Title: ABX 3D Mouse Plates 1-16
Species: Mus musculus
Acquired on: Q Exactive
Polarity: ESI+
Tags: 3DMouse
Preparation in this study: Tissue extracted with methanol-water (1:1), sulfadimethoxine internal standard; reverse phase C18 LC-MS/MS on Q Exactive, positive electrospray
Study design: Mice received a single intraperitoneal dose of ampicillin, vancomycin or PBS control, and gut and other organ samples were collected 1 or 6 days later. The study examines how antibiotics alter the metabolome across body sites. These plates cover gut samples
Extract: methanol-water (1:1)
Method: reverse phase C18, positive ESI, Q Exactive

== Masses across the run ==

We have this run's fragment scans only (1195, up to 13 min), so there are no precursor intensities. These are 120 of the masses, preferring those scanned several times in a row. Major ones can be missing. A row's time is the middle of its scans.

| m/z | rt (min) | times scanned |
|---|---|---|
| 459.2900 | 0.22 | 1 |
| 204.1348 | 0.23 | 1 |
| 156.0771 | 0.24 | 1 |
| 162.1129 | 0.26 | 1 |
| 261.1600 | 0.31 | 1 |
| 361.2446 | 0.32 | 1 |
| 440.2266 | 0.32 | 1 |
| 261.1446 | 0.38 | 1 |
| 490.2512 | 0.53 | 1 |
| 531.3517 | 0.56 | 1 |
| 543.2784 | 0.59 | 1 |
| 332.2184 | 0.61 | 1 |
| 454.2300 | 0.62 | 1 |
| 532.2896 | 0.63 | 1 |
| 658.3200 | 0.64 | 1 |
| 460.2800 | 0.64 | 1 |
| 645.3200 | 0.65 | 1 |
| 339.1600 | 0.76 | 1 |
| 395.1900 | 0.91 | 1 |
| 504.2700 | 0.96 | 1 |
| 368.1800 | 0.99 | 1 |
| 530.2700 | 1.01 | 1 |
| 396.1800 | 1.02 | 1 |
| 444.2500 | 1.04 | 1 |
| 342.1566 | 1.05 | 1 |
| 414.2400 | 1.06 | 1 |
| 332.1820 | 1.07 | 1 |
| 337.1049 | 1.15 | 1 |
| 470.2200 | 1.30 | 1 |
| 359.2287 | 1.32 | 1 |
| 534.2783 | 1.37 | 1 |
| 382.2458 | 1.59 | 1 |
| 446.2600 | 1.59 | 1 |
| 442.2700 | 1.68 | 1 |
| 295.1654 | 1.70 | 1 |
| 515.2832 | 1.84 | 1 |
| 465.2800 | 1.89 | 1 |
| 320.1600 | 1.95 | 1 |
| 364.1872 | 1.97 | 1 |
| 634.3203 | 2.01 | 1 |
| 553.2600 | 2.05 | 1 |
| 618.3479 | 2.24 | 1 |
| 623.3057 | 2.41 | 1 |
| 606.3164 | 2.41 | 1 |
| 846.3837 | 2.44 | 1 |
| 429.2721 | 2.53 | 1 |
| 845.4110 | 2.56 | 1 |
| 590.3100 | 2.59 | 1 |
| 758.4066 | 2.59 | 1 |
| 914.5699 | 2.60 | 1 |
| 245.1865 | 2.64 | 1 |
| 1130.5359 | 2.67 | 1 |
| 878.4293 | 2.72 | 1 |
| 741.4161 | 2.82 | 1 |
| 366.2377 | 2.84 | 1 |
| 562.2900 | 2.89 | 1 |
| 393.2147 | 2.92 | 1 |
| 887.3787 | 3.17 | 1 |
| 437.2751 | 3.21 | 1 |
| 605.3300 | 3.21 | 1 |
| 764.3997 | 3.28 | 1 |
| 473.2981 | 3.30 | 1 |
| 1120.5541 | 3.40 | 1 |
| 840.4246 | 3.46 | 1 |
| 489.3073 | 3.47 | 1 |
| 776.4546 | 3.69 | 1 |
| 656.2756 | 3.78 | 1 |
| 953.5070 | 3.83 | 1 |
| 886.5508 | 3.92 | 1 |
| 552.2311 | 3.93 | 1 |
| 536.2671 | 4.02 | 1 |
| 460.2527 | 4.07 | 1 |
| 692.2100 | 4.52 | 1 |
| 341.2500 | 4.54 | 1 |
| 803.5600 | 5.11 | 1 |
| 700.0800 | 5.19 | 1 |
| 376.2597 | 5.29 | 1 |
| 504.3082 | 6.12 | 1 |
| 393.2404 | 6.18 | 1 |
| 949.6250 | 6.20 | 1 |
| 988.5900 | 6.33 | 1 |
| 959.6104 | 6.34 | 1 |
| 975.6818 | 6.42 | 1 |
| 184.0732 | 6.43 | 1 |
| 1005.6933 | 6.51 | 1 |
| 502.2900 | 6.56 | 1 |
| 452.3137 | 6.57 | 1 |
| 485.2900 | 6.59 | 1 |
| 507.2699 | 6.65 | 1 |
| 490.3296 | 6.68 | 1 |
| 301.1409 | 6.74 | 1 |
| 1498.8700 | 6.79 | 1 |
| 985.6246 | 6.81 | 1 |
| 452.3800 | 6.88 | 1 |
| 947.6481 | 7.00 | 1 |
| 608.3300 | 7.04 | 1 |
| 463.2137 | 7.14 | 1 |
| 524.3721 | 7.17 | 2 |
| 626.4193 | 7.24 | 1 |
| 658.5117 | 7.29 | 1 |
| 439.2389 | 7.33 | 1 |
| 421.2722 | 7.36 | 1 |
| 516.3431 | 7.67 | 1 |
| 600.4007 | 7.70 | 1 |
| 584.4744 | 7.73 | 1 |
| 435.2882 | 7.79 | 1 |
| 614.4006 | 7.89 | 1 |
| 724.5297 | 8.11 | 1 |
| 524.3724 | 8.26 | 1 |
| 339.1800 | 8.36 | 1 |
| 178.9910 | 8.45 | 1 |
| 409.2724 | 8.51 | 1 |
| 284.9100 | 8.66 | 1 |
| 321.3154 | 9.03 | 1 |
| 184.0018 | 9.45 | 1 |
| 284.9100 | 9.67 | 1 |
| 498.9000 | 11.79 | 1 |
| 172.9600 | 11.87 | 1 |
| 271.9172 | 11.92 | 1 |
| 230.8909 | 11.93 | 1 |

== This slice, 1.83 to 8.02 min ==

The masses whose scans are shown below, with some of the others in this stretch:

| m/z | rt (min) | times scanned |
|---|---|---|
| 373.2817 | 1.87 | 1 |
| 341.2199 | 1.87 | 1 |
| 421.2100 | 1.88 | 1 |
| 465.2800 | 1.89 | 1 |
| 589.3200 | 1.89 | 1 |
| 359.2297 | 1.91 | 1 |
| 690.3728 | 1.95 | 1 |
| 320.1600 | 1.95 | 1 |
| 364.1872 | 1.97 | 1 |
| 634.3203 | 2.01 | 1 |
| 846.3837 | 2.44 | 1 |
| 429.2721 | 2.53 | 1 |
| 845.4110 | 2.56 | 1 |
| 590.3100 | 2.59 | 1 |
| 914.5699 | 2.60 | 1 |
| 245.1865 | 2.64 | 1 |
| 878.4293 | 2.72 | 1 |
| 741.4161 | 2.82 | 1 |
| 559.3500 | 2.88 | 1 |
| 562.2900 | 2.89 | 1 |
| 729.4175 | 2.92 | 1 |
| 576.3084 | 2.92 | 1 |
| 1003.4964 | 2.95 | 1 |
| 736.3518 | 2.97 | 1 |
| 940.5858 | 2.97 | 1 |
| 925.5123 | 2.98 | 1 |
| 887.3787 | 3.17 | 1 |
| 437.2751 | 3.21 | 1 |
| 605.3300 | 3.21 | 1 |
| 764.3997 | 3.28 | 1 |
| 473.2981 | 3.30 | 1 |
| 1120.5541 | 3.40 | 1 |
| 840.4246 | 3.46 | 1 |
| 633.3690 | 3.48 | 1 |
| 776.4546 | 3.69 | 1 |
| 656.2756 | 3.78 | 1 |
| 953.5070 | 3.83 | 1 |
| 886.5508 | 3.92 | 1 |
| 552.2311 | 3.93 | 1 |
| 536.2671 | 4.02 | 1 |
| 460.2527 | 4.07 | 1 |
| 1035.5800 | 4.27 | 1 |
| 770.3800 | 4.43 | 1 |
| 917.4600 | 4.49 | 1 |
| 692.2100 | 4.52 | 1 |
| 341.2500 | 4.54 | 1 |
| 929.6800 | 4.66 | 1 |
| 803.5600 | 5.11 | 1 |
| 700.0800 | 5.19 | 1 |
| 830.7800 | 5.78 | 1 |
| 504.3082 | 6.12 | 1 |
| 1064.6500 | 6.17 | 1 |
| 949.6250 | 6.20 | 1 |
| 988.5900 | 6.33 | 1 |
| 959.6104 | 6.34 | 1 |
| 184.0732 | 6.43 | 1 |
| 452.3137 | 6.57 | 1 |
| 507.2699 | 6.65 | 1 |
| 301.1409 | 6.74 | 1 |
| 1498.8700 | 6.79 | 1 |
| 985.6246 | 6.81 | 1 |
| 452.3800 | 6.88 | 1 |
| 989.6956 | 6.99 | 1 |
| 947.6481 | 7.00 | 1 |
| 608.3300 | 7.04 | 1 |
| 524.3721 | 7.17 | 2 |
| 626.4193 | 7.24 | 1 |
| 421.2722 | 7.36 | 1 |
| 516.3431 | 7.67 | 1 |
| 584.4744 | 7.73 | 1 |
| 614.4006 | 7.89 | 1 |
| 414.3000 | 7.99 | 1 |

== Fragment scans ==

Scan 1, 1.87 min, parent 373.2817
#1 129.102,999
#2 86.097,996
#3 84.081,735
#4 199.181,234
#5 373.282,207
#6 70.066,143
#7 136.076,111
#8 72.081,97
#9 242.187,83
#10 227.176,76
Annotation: Likely formula C18H36N4O4 ([M+H]+, ion C18H37N4O4+).
Peak formulas, by exact mass:
- 70.066 C4H8N+
- 72.081 C4H10N+
- 84.081 C5H10N+
- 86.097 C5H12N+
- 136.076 C8H10NO+
- 199.181 C11H23N2O+
- 227.176 C12H23N2O2+
- 242.187 C12H24N3O2+
- 373.282 precursor
Ranked candidates for C18H36N4O4 [M+H]+:
- Lys-Leu-Leu, CC(C)CC(NC(=O)C(CC(C)C)NC(=O)C(N)CCCCN)C(=O)O, p=0.08
- Lys-Leu-Ile, CCC(C)C(NC(=O)C(CC(C)C)NC(=O)C(N)CCCCN)C(=O)O, p=0.04
- Lys-Ile-Leu, CCC(C)C(NC(=O)C(N)CCCCN)C(=O)NC(CC(C)C)C(=O)O, p=0.04
- Lys-Ile-Ile, CCC(C)C(NC(=O)C(NC(=O)C(N)CCCCN)C(C)CC)C(=O)O, p=0.04
- not listed, p=0.80

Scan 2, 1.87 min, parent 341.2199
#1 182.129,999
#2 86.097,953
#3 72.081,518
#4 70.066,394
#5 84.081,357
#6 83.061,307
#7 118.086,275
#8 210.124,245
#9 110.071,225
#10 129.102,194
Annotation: Tentative composition C16H29N4O4+. This ion alone may not settle the call.
Peak formulas, by exact mass:
- 70.066 C4H8N+
- 72.081 C4H10N+
- 83.061 C4H7N2+
- 84.081 C5H10N+
- 86.097 C5H12N+
- 110.071 C5H8N3+
- 118.086 C5H12NO2+
- 182.129 C9H16N3O+
- 210.124 C10H16N3O2+

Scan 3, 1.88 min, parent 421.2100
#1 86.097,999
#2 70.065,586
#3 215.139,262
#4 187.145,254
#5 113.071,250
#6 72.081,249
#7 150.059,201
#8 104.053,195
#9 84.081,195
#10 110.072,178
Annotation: Likely formula C17H32N4O6S ([M+H]+, ion C17H33N4O6S+).
Peak formulas, by exact mass:
- 70.065 C4H8N+
- 72.081 C4H10N+
- 84.081 C5H10N+
- 86.097 C5H12N+
- 104.053 C4H10NS+
- 110.072 C5H8N3+
- 113.071 C5H9N2O+
- 150.059 C5H12NO2S+
- 187.145 C9H19N2O2+
- 215.139 C10H19N2O3+

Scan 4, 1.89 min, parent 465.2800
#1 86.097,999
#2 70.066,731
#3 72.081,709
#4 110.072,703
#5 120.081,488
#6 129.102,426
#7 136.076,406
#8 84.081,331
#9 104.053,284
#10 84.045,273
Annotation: Fragments with one fitting formula: 136.076 C8H10NO+, 120.081 C8H10N+, 110.072 C5H8N3+, 86.097 C5H12N+, 84.081 C5H10N+, 84.045 C4H6NO+, 72.081 C4H10N+, 70.066 C4H8N+. Often a marker: 136.076 (tyrosine immonium), 120.081 (phenylalanine immonium), 110.072 (histidine immonium); isomers are possible. Formula: undetermined. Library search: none.

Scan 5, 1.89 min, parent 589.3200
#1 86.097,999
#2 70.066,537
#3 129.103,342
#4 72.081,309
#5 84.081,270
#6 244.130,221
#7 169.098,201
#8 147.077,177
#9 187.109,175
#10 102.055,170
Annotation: Tentative composition C25H45N6O10+. This ion alone may not settle the call.
Peak formulas, by exact mass:
- 70.066 C4H8N+
- 72.081 C4H10N+
- 84.081 C5H10N+
- 86.097 C5H12N+
- 102.055 C4H8NO2+
- 147.077 C5H11N2O3+
- 169.098 C8H13N2O2+
- 187.109 C8H15N2O3+
- 244.130 C10H18N3O4+

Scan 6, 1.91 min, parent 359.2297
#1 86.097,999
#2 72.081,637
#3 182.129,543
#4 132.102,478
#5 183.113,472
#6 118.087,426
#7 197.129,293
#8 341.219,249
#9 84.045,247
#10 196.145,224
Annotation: Tentatively Gln-Val-Leu, CC(C)CC(NC(=O)C(NC(=O)C(N)CCC(N)=O)C(C)C)C(=O)O or a related isomer (C16H30N4O5, [M+H]+).
Peak formulas, by exact mass:
- 72.081 C4H10N+
- 84.045 C4H6NO+
- 86.097 C5H12N+
- 118.087 C5H12NO2+
- 132.102 C6H14NO2+
- 182.129 C9H16N3O+
- 183.113 C9H15N2O2+
- 196.145 C10H18N3O+
- 197.129 C10H17N2O2+
- 341.219 C16H29N4O4+ (H2O lost)
Ranked candidates for C16H30N4O5 [M+H]+:
- Gln-Val-Leu, CC(C)CC(NC(=O)C(NC(=O)C(N)CCC(N)=O)C(C)C)C(=O)O, p=0.33
- Gln-Val-Ile, CCC(C)C(NC(=O)C(NC(=O)C(N)CCC(N)=O)C(C)C)C(=O)O, p=0.12
- not listed, p=0.55

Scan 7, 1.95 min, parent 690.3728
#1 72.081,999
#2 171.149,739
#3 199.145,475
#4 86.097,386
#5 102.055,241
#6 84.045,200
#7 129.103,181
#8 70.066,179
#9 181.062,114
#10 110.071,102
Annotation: Fragments with one fitting formula: 110.071 C5H8N3+, 102.055 C4H8NO2+, 86.097 C5H12N+, 84.045 C4H6NO+, 72.081 C4H10N+, 70.066 C4H8N+. Often a marker: 86.097 (leucine or isoleucine immonium), 84.045 (glutamate or glutamine fragment), 70.066 (proline immonium); isomers are possible. Formula: undetermined. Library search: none.

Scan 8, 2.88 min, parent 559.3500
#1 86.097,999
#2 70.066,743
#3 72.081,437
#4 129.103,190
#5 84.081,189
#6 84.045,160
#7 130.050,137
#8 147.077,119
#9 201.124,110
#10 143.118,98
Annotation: Fragments with one fitting formula: 147.077 C5H11N2O3+, 143.118 C7H15N2O+, 130.050 C5H8NO3+, 86.097 C5H12N+, 84.081 C5H10N+, 84.045 C4H6NO+, 72.081 C4H10N+, 70.066 C4H8N+. Often a marker: 86.097 (leucine or isoleucine immonium), 84.081 (lysine or pipecolate immonium), 84.045 (glutamate or glutamine fragment); isomers are possible. Candidate ion formulas, none certain: C30H47N4O6+ 0.22. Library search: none.

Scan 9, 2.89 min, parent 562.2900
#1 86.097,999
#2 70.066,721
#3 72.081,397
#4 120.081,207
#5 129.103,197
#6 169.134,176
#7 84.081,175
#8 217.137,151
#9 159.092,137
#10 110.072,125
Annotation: Tentative composition C24H44N5O8S+. This spectrum alone may not be enough to confirm it.
Peak formulas, by exact mass:
- 70.066 C4H8N+
- 72.081 C4H10N+
- 84.081 C5H10N+
- 86.097 C5H12N+
- 110.072 C5H8N3+
- 120.081 C8H10N+
- 159.092 C10H11N2+
- 169.134 C9H17N2O+
- 217.137 C10H21N2OS+

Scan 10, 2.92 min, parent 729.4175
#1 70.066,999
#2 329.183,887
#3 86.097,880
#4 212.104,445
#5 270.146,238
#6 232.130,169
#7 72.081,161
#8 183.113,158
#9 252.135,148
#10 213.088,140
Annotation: Tentative composition C32H57N8O11+.
Peak formulas, by exact mass:
- 70.066 C4H8N+
- 72.081 C4H10N+
- 86.097 C5H12N+
- 183.113 C9H15N2O2+
- 212.104 C9H14N3O3+
- 213.088 C9H13N2O4+
- 232.130 C9H18N3O4+
- 252.135 C12H18N3O3+

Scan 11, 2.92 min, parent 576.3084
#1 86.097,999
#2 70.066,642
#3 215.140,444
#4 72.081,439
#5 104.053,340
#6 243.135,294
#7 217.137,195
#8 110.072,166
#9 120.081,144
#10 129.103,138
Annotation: Tentative composition C25H46N5O8S+.
Peak formulas, by exact mass:
- 70.066 C4H8N+
- 72.081 C4H10N+
- 86.097 C5H12N+
- 104.053 C4H10NS+
- 110.072 C5H8N3+
- 120.081 C8H10N+
- 215.140 C10H19N2O3+
- 217.137 C10H21N2OS+
- 243.135 C11H19N2O4+

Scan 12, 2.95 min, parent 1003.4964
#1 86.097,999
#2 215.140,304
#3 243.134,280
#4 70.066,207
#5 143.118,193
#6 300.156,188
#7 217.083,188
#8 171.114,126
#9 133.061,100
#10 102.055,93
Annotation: Tentative composition C42H71N10O18+.
Peak formulas, by exact mass:
- 70.066 C4H8N+
- 86.097 C5H12N+
- 102.055 C4H8NO2+
- 133.061 C4H9N2O3+
- 143.118 C7H15N2O+
- 171.114 C8H15N2O2+
- 215.140 C10H19N2O3+
- 243.134 C11H19N2O4+
- 300.156 C13H22N3O5+

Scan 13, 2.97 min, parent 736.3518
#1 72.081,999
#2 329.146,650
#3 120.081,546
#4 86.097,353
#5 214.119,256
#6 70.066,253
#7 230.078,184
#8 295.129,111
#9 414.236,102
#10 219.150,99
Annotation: Likely formula C33H49N7O12 ([M+H]+, ion C33H50N7O12+).
Peak formulas, by exact mass:
- 70.066 C4H8N+
- 72.081 C4H10N+
- 86.097 C5H12N+
- 120.081 C8H10N+
- 214.119 C9H16N3O3+
- 219.150 C13H19N2O+
- 230.078 C8H12N3O5+
- 295.129 C14H19N2O5+
Ranked candidates for C33H49N7O12 [M+H]+:
- CCC(C)C(NC(=O)C(CC(=O)O)NC(=O)C(CC(N)=O)NC(=O)C(N)C(C)C)C(=O)NC(Cc1ccccc1)C(=O)NC(CCC(=O)O)C(=O)O (in silico), p=0.10
- not listed, p=0.90

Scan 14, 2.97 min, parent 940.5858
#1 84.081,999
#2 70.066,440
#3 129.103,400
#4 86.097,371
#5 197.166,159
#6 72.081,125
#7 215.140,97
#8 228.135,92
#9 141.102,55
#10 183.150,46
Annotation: Likely formula C43H77N11O12 ([M+H]+, ion C43H78N11O12+).
Peak formulas, by exact mass:
- 70.066 C4H8N+
- 72.081 C4H10N+
- 84.081 C5H10N+
- 86.097 C5H12N+
- 141.102 C7H13N2O+
- 183.150 C10H19N2O+
- 197.166 C11H21N2O+
- 215.140 C10H19N2O3+
- 228.135 C10H18N3O3+

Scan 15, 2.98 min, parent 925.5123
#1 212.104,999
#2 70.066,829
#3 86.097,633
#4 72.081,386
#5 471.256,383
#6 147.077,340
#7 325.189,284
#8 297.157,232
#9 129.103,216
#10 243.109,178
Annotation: Tentative composition C40H77N8O12S2+. This ion alone may not settle the call.
Peak formulas, by exact mass:
- 70.066 C4H8N+
- 72.081 C4H10N+
- 86.097 C5H12N+
- 147.077 C5H11N2O3+
- 212.104 C9H14N3O3+
- 243.109 C9H15N4O4+

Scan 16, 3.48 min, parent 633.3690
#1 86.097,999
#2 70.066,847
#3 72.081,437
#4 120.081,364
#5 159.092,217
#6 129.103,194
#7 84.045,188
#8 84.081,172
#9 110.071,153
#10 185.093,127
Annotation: Fragments with one fitting formula: 159.092 C10H11N2+, 120.081 C8H10N+, 110.071 C5H8N3+, 86.097 C5H12N+, 84.081 C5H10N+, 84.045 C4H6NO+, 72.081 C4H10N+, 70.066 C4H8N+. Often a marker: 159.092 (tryptophan immonium), 120.081 (phenylalanine immonium), 110.071 (histidine immonium); isomers are possible. Candidate ion formulas, none certain: C41H49N2O4+ 0.17; C33H53N4O6S+ 0.12. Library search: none.

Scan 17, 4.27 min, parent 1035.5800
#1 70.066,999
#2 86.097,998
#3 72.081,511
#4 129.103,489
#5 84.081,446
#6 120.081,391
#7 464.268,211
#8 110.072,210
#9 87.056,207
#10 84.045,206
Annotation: Fragments with one fitting formula: 120.081 C8H10N+, 110.072 C5H8N3+, 87.056 C3H7N2O+, 86.097 C5H12N+, 84.081 C5H10N+, 84.045 C4H6NO+, 72.081 C4H10N+, 70.066 C4H8N+. Often a marker: 120.081 (phenylalanine immonium), 110.072 (histidine immonium), 86.097 (leucine or isoleucine immonium); isomers are possible. Formula: undetermined. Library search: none.

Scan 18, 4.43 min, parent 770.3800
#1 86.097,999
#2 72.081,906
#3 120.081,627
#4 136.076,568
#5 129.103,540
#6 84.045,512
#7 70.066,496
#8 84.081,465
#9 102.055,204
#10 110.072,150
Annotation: Fragments with one fitting formula: 136.076 C8H10NO+, 120.081 C8H10N+, 110.072 C5H8N3+, 102.055 C4H8NO2+, 86.097 C5H12N+, 84.081 C5H10N+, 84.045 C4H6NO+, 72.081 C4H10N+, 70.066 C4H8N+. Often a marker: 136.076 (tyrosine immonium), 120.081 (phenylalanine immonium), 86.097 (leucine or isoleucine immonium); isomers are possible. Formula: undetermined. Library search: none.

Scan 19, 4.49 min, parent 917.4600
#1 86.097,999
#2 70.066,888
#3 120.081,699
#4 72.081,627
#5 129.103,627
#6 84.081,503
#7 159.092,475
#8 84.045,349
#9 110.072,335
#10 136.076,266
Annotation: Fragments with one fitting formula: 159.092 C10H11N2+, 136.076 C8H10NO+, 120.081 C8H10N+, 110.072 C5H8N3+, 86.097 C5H12N+, 84.081 C5H10N+, 84.045 C4H6NO+, 72.081 C4H10N+, 70.066 C4H8N+. Often a marker: 159.092 (tryptophan immonium), 136.076 (tyrosine immonium), 120.081 (phenylalanine immonium); isomers are possible. Formula: undetermined. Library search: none.

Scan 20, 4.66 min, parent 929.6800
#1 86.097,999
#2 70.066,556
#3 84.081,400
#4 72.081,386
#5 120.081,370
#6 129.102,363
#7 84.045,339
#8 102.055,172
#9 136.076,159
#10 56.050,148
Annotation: Fragments with one fitting formula: 136.076 C8H10NO+, 120.081 C8H10N+, 102.055 C4H8NO2+, 86.097 C5H12N+, 84.081 C5H10N+, 84.045 C4H6NO+, 72.081 C4H10N+, 70.066 C4H8N+, 56.050 C3H6N+. Often a marker: 136.076 (tyrosine immonium), 120.081 (phenylalanine immonium), 86.097 (leucine or isoleucine immonium); isomers are possible. Formula: undetermined. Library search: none.

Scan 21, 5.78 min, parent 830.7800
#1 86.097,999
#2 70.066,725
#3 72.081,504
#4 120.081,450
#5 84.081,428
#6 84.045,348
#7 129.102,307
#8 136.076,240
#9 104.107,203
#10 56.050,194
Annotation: Fragments with one fitting formula: 136.076 C8H10NO+, 120.081 C8H10N+, 104.107 C5H14NO+, 86.097 C5H12N+, 84.081 C5H10N+, 84.045 C4H6NO+, 72.081 C4H10N+, 70.066 C4H8N+, 56.050 C3H6N+. Often a marker: 136.076 (tyrosine immonium), 120.081 (phenylalanine immonium), 104.107 (choline); isomers are possible. Formula: undetermined. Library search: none.

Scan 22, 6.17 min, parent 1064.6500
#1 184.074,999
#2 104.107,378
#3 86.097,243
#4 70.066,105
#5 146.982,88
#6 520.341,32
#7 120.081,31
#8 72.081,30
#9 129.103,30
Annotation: Fragments with one fitting formula: 104.107 C5H14NO+, 86.097 C5H12N+, 70.066 C4H8N+. Often a marker: 104.107 (choline); isomers are possible. Formula: undetermined. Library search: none.

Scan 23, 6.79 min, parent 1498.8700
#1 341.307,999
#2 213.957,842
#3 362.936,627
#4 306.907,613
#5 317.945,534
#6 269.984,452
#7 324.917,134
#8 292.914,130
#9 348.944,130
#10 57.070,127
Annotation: Fragments with one fitting formula: 57.070 C4H9+. Formula: undetermined. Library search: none.

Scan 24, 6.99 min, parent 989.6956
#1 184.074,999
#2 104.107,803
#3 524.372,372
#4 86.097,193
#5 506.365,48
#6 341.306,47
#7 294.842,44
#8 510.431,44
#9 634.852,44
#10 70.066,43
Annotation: Fragments with one fitting formula: 104.107 C5H14NO+, 86.097 C5H12N+. Often a marker: 104.107 (choline); isomers are possible. Formula: undetermined. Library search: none.

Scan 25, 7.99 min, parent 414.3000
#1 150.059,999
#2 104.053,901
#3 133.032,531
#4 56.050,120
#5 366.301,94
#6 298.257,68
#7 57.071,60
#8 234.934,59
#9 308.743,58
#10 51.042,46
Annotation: Fragments with one fitting formula: 57.071 C4H9+, 56.050 C3H6N+. Formula: undetermined. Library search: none.

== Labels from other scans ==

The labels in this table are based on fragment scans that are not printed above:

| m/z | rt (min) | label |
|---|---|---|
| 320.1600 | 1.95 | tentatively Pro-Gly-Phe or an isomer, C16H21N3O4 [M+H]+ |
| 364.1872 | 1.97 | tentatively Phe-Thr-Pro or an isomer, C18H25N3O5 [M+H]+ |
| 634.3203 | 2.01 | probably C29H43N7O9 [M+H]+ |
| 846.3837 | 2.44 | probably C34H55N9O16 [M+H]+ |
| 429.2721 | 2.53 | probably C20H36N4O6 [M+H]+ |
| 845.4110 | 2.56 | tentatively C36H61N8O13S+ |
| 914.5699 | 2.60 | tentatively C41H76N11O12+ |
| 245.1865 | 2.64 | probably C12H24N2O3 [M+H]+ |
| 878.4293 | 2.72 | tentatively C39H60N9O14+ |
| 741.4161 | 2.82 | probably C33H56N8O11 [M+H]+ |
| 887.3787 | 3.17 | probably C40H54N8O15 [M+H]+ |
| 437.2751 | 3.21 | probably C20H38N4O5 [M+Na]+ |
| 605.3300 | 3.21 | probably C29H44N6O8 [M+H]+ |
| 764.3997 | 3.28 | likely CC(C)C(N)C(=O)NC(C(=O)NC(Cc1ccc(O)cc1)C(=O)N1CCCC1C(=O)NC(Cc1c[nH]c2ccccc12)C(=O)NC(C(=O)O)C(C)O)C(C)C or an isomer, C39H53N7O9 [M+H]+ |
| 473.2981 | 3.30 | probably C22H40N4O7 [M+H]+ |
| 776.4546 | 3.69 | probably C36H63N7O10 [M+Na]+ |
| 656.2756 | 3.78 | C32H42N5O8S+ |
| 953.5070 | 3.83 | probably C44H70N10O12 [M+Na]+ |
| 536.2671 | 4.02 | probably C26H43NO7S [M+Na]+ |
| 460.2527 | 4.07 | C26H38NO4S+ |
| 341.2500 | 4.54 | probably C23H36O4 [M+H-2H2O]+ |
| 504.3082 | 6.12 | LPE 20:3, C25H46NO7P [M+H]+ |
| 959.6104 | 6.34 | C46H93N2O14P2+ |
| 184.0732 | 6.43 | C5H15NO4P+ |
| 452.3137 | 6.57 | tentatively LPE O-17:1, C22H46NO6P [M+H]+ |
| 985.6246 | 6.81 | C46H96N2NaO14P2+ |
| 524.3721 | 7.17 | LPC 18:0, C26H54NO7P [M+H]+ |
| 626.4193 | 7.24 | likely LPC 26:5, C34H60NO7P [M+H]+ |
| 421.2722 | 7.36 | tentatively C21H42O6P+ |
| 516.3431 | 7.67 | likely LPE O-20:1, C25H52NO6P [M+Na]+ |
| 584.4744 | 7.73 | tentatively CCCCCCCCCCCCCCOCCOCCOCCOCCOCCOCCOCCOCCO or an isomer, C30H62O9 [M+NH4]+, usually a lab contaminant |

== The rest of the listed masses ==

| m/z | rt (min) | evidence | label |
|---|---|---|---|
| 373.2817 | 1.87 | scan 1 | probably C18H36N4O4 [M+H]+ |
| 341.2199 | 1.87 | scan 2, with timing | probably [M+H-H2O]+ of the molecule that gives 359.2297 (tentatively Gln-Val-Leu or an isomer) |
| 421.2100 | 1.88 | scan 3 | probably C17H32N4O6S [M+H]+ |
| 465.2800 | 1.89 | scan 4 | unassigned |
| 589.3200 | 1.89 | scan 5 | tentatively C25H45N6O10+ |
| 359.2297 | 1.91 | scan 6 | tentatively Gln-Val-Leu or an isomer, C16H30N4O5 [M+H]+ |
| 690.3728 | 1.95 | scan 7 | unassigned |
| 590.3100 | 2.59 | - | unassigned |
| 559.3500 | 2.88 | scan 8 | unassigned |
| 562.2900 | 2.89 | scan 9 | tentatively C24H44N5O8S+ |
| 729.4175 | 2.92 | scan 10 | tentatively C32H57N8O11+ |
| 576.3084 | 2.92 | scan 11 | tentatively C25H46N5O8S+ |
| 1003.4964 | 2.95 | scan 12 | tentatively C42H71N10O18+ |
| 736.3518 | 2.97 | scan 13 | probably C33H49N7O12 [M+H]+ |
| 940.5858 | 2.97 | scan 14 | probably C43H77N11O12 [M+H]+ |
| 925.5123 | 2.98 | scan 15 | tentatively C40H77N8O12S2+ |
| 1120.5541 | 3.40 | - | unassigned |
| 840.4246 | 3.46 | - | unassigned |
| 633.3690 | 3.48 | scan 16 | unassigned |
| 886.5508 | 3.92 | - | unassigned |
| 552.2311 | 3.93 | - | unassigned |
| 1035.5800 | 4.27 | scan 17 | unassigned |
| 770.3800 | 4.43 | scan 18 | unassigned |
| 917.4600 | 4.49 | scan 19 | unassigned |
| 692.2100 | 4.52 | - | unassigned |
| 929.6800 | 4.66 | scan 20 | unassigned |
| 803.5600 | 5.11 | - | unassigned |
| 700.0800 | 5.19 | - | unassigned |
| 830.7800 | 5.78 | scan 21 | unassigned |
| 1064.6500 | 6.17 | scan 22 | unassigned |
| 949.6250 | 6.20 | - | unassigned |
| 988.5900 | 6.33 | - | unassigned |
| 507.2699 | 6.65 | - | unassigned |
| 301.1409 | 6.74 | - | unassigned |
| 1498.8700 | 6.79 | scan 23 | unassigned |
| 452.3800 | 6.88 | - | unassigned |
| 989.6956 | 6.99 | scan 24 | unassigned |
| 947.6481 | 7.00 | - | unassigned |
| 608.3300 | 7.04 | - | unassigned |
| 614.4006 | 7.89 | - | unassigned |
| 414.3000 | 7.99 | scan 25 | unassigned |

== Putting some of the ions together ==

- At 1.91 min, 2 masses probably come from one molecule, tentatively Gln-Val-Leu or an isomer (C16H30N4O5): 359.2297 [M+H]+ and 341.2199 [M+H-H2O]+.